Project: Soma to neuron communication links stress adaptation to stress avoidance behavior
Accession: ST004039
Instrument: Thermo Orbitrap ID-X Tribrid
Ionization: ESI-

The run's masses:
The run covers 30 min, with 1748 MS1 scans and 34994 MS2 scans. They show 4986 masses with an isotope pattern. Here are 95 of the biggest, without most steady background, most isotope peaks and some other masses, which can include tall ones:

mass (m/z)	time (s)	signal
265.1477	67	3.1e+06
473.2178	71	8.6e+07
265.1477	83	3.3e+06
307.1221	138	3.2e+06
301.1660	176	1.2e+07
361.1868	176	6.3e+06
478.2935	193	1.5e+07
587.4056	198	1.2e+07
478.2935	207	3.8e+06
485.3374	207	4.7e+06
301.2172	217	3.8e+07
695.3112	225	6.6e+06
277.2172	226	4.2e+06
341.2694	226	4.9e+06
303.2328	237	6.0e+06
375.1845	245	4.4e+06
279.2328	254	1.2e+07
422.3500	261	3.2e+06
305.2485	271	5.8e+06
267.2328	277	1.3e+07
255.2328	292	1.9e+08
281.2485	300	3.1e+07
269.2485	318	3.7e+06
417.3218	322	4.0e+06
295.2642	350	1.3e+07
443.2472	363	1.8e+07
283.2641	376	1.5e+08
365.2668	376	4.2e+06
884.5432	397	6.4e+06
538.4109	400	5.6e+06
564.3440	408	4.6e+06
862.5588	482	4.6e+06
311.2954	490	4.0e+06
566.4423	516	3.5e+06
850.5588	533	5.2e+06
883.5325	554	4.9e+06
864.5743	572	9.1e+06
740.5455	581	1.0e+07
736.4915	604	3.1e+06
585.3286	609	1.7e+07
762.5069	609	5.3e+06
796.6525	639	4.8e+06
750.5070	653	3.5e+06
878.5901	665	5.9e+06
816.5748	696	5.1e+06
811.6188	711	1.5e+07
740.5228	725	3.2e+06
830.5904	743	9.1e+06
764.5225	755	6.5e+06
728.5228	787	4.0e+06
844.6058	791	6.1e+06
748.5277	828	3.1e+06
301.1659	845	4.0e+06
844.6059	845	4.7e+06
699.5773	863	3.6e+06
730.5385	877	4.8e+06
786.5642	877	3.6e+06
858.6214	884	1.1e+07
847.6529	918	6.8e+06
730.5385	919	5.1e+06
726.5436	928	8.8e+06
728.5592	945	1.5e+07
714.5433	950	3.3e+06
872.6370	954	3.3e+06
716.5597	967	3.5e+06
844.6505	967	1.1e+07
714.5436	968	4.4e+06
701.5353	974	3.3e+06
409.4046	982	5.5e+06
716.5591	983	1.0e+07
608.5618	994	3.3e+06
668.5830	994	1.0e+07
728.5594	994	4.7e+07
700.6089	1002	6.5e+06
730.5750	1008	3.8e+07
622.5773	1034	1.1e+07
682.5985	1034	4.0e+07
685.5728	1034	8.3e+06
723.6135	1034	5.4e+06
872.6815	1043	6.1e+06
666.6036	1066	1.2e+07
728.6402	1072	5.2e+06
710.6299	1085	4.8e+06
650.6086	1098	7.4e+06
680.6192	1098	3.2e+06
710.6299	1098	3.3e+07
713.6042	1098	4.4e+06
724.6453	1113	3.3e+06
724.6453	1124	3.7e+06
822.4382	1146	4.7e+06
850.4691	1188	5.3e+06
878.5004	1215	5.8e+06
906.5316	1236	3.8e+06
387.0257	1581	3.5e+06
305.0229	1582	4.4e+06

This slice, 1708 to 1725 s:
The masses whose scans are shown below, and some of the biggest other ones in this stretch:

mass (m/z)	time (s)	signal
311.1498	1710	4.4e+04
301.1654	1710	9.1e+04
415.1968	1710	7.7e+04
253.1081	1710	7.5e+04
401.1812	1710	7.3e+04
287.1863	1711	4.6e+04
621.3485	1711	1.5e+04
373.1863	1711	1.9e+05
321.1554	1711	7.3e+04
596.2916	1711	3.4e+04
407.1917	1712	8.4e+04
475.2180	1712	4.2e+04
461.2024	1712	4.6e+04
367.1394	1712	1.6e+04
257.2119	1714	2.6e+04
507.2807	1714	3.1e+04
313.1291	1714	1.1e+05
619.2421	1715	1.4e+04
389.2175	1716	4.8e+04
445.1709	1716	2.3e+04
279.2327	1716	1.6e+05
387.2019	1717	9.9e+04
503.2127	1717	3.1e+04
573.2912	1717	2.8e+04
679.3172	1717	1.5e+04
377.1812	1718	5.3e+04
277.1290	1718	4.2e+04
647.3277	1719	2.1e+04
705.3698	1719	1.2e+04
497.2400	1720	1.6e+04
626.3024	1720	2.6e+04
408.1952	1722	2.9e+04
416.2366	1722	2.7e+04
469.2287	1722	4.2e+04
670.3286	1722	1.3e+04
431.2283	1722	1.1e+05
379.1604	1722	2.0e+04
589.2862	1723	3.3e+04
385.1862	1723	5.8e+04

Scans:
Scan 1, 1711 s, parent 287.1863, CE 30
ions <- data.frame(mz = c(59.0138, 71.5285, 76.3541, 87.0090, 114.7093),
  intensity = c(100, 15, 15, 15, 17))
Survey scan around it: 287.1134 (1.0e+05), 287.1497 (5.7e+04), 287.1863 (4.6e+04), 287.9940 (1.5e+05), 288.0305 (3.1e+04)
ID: Composition C15H27O5-; not identified further. This scan alone may not settle the call. (p = 0.97) The spectrum may be mixed.

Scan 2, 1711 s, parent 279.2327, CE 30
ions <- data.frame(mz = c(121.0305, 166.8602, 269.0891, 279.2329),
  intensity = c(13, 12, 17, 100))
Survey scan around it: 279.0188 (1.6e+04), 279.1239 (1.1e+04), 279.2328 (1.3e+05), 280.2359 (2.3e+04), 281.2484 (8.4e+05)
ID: Composition C18H31O2-; not identified further. This scan alone may not settle the call.

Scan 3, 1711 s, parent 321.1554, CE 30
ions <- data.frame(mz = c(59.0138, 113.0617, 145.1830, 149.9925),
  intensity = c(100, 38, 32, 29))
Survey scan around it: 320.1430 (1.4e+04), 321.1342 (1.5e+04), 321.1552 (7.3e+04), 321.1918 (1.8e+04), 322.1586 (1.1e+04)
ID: Ion formula probably C14H25O8-. (p = 0.85)

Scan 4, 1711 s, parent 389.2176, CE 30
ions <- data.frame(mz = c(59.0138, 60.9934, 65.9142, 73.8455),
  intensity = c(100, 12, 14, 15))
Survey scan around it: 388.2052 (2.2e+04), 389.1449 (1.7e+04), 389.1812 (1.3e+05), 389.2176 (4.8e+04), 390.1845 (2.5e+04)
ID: Assigned ions: 60.9934 CHO3-, 59.0138 C2H3O2-. Ion formula probably C19H33O8-. (p = 0.85) The spectrum may be mixed.

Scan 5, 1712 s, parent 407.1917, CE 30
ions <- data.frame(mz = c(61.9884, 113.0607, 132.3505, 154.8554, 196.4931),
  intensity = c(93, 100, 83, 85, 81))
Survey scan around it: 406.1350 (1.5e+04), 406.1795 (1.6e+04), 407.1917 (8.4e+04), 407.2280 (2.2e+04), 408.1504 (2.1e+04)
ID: Ion formula probably C18H31O10-. This scan alone may not settle the call. Much of the strong signal is not assigned to this ion.

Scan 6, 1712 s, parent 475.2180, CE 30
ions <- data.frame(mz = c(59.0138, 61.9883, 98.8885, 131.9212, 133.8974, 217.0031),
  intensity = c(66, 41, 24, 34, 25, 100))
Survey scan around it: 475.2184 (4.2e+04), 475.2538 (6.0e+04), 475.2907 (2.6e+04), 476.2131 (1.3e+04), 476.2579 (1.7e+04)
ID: Ion formula probably C22H35O11-. Another ion of the same compound would help confirm this. Much of the strong signal is not assigned to this ion. The spectrum may be mixed.

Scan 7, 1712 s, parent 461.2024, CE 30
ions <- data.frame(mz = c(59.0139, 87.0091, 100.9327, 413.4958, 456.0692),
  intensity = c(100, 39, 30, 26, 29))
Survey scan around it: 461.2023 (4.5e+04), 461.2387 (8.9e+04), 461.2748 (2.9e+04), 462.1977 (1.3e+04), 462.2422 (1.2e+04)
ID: Fragment formulas: 87.0091 C3H3O3-, 59.0139 C2H3O2-. Ion formula probably C21H33O11-. (p = 0.88) The spectrum may be mixed.

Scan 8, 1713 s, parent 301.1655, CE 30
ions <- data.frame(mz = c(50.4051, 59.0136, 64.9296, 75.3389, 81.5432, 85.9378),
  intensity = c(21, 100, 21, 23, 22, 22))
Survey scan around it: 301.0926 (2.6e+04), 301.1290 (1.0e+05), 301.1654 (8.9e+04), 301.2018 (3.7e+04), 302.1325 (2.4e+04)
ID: Composition C15H25O6-; not identified further. Much of the strong signal is not assigned to this ion. The spectrum may be mixed.

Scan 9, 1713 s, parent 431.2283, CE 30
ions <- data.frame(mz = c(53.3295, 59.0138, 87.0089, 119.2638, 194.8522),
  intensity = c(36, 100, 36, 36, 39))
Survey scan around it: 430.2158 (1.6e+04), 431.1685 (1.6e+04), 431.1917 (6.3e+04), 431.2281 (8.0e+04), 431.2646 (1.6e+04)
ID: Composition C21H35O9-; not identified further. This scan alone may not settle the call. (p = 0.98) The spectrum may be mixed.

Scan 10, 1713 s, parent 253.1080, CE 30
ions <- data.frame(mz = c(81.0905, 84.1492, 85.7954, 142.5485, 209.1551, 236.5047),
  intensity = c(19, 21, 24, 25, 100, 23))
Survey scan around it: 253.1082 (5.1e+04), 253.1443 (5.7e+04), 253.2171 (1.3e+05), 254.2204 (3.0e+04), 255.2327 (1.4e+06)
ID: Ion formula probably C13H17O5-. Another ion of the same compound would help confirm this. The spectrum may be mixed.

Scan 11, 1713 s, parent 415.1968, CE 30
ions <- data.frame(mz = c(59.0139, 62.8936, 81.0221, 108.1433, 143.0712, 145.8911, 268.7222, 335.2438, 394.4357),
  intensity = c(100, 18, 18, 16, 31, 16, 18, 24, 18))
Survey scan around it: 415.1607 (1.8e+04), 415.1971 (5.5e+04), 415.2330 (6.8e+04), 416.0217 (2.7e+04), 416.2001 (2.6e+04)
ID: Composition C20H31O9-; not identified further. This scan alone may not settle the call. (p = 0.94) The spectrum may be mixed.

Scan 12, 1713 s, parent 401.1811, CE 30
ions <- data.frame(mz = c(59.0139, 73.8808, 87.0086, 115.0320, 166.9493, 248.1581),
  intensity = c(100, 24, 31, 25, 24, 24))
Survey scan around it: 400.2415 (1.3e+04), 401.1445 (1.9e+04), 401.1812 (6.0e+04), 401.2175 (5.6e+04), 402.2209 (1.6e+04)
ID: Composition C19H29O9-; not identified further. This scan alone may not settle the call. (p = 0.96) The spectrum may be mixed.

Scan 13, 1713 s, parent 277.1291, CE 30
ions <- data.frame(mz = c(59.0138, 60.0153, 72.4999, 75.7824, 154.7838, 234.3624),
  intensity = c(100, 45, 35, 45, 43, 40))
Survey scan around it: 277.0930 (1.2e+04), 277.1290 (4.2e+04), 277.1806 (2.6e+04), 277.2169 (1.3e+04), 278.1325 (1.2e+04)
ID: Ion formula probably C12H21O7-. This scan alone may not settle the call. Much of the strong signal is not assigned to this ion. The spectrum may be mixed.

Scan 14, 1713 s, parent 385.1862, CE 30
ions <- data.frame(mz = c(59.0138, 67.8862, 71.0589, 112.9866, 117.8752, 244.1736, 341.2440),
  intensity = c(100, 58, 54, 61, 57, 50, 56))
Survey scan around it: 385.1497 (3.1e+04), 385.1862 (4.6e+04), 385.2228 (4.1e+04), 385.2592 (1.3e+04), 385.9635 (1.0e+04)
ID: Composition C19H29O8-; not identified further. This scan alone may not settle the call. Much of the strong signal is not assigned to this ion. The spectrum may be mixed.

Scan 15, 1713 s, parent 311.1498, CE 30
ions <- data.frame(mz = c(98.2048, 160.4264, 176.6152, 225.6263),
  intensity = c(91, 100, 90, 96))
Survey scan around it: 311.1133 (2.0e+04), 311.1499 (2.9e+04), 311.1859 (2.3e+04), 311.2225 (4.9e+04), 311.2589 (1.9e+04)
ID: Ion formula probably C16H23O6-. Another ion of the same compound would help confirm this. The spectrum may be mixed.

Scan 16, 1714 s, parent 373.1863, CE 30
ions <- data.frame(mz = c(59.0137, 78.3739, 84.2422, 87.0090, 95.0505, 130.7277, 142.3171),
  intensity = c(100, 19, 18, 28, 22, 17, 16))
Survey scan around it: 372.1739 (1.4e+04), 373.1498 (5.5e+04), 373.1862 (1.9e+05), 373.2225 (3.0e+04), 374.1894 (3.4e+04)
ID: Assigned ions: 95.0505 C6H7O-, 87.0090 C3H3O3-, 59.0137 C2H3O2-. Composition C18H29O8-; not identified further. (p = 0.97)

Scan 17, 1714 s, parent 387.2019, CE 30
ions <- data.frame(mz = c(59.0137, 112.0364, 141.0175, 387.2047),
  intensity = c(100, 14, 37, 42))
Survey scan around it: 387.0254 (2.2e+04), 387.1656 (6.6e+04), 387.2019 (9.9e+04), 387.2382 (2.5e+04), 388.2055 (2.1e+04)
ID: Ion formula probably C19H31O8-. (p = 0.87) The spectrum may be mixed.

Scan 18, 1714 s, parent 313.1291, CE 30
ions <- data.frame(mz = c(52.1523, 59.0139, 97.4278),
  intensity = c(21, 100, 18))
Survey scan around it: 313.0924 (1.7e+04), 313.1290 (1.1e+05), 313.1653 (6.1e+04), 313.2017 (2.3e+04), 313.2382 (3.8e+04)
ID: Composition C15H21O7-; not identified further. Another ion of the same compound would help confirm this. (p = 0.97) The spectrum may be mixed.

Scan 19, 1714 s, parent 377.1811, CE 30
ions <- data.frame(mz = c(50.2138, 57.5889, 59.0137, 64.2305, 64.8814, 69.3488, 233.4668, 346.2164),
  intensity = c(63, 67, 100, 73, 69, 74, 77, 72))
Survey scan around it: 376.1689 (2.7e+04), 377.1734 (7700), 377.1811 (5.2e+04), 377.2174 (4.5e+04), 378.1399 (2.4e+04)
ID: Composition C17H29O9-; not identified further. This scan alone may not settle the call. Much of the strong signal is not assigned to this ion. The spectrum may be mixed.

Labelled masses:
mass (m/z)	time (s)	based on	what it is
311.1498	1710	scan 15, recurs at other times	tentatively C16H23O6- (the spectrum may be mixed) (perhaps background, or a peak's tail)
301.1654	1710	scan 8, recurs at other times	probably C15H25O6- (the spectrum may be mixed) (perhaps background, or a peak's tail)
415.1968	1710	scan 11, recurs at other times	probably C20H31O9- (the spectrum may be mixed) (perhaps background, or a peak's tail)
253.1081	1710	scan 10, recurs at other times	tentatively C13H17O5- (the spectrum may be mixed) (perhaps background, or a peak's tail)
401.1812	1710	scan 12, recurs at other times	probably C19H29O9- (the spectrum may be mixed) (perhaps background, or a peak's tail)
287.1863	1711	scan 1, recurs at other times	probably C15H27O5- (the spectrum may be mixed) (perhaps background, or a peak's tail)
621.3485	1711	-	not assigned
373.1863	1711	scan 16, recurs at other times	C18H29O8- (perhaps background, or a peak's tail)
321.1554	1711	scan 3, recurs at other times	tentatively C14H25O8- (perhaps background, or a peak's tail)
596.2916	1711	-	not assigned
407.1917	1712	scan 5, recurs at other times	tentatively C18H31O10- (the spectrum may be mixed) (perhaps background, or a peak's tail)
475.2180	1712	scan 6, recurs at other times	tentatively C22H35O11- (the spectrum may be mixed) (perhaps background, or a peak's tail)
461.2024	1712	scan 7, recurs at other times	tentatively C21H33O11- (the spectrum may be mixed) (perhaps background, or a peak's tail)
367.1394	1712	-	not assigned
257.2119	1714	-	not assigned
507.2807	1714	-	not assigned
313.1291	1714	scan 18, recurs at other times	probably C15H21O7- (the spectrum may be mixed) (perhaps background, or a peak's tail)
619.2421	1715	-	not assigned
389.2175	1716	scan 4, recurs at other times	tentatively C19H33O8- (the spectrum may be mixed) (perhaps background, or a peak's tail)
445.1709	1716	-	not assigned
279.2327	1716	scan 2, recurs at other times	probably C18H31O2- (perhaps background, or a peak's tail)
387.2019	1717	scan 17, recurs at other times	tentatively C19H31O8- (the spectrum may be mixed) (perhaps background, or a peak's tail)
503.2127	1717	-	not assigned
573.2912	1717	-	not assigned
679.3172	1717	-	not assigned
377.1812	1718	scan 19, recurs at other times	probably C17H29O9- (the spectrum may be mixed) (perhaps background, or a peak's tail)
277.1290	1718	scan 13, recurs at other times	tentatively C12H21O7- (the spectrum may be mixed) (perhaps background, or a peak's tail)
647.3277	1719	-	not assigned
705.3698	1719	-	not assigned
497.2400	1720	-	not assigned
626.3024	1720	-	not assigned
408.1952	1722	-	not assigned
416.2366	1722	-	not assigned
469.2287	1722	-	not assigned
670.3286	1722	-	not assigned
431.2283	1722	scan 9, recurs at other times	probably C21H35O9- (the spectrum may be mixed) (perhaps background, or a peak's tail)
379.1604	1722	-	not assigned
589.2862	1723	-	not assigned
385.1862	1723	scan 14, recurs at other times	probably C19H29O8- (the spectrum may be mixed) (perhaps background, or a peak's tail)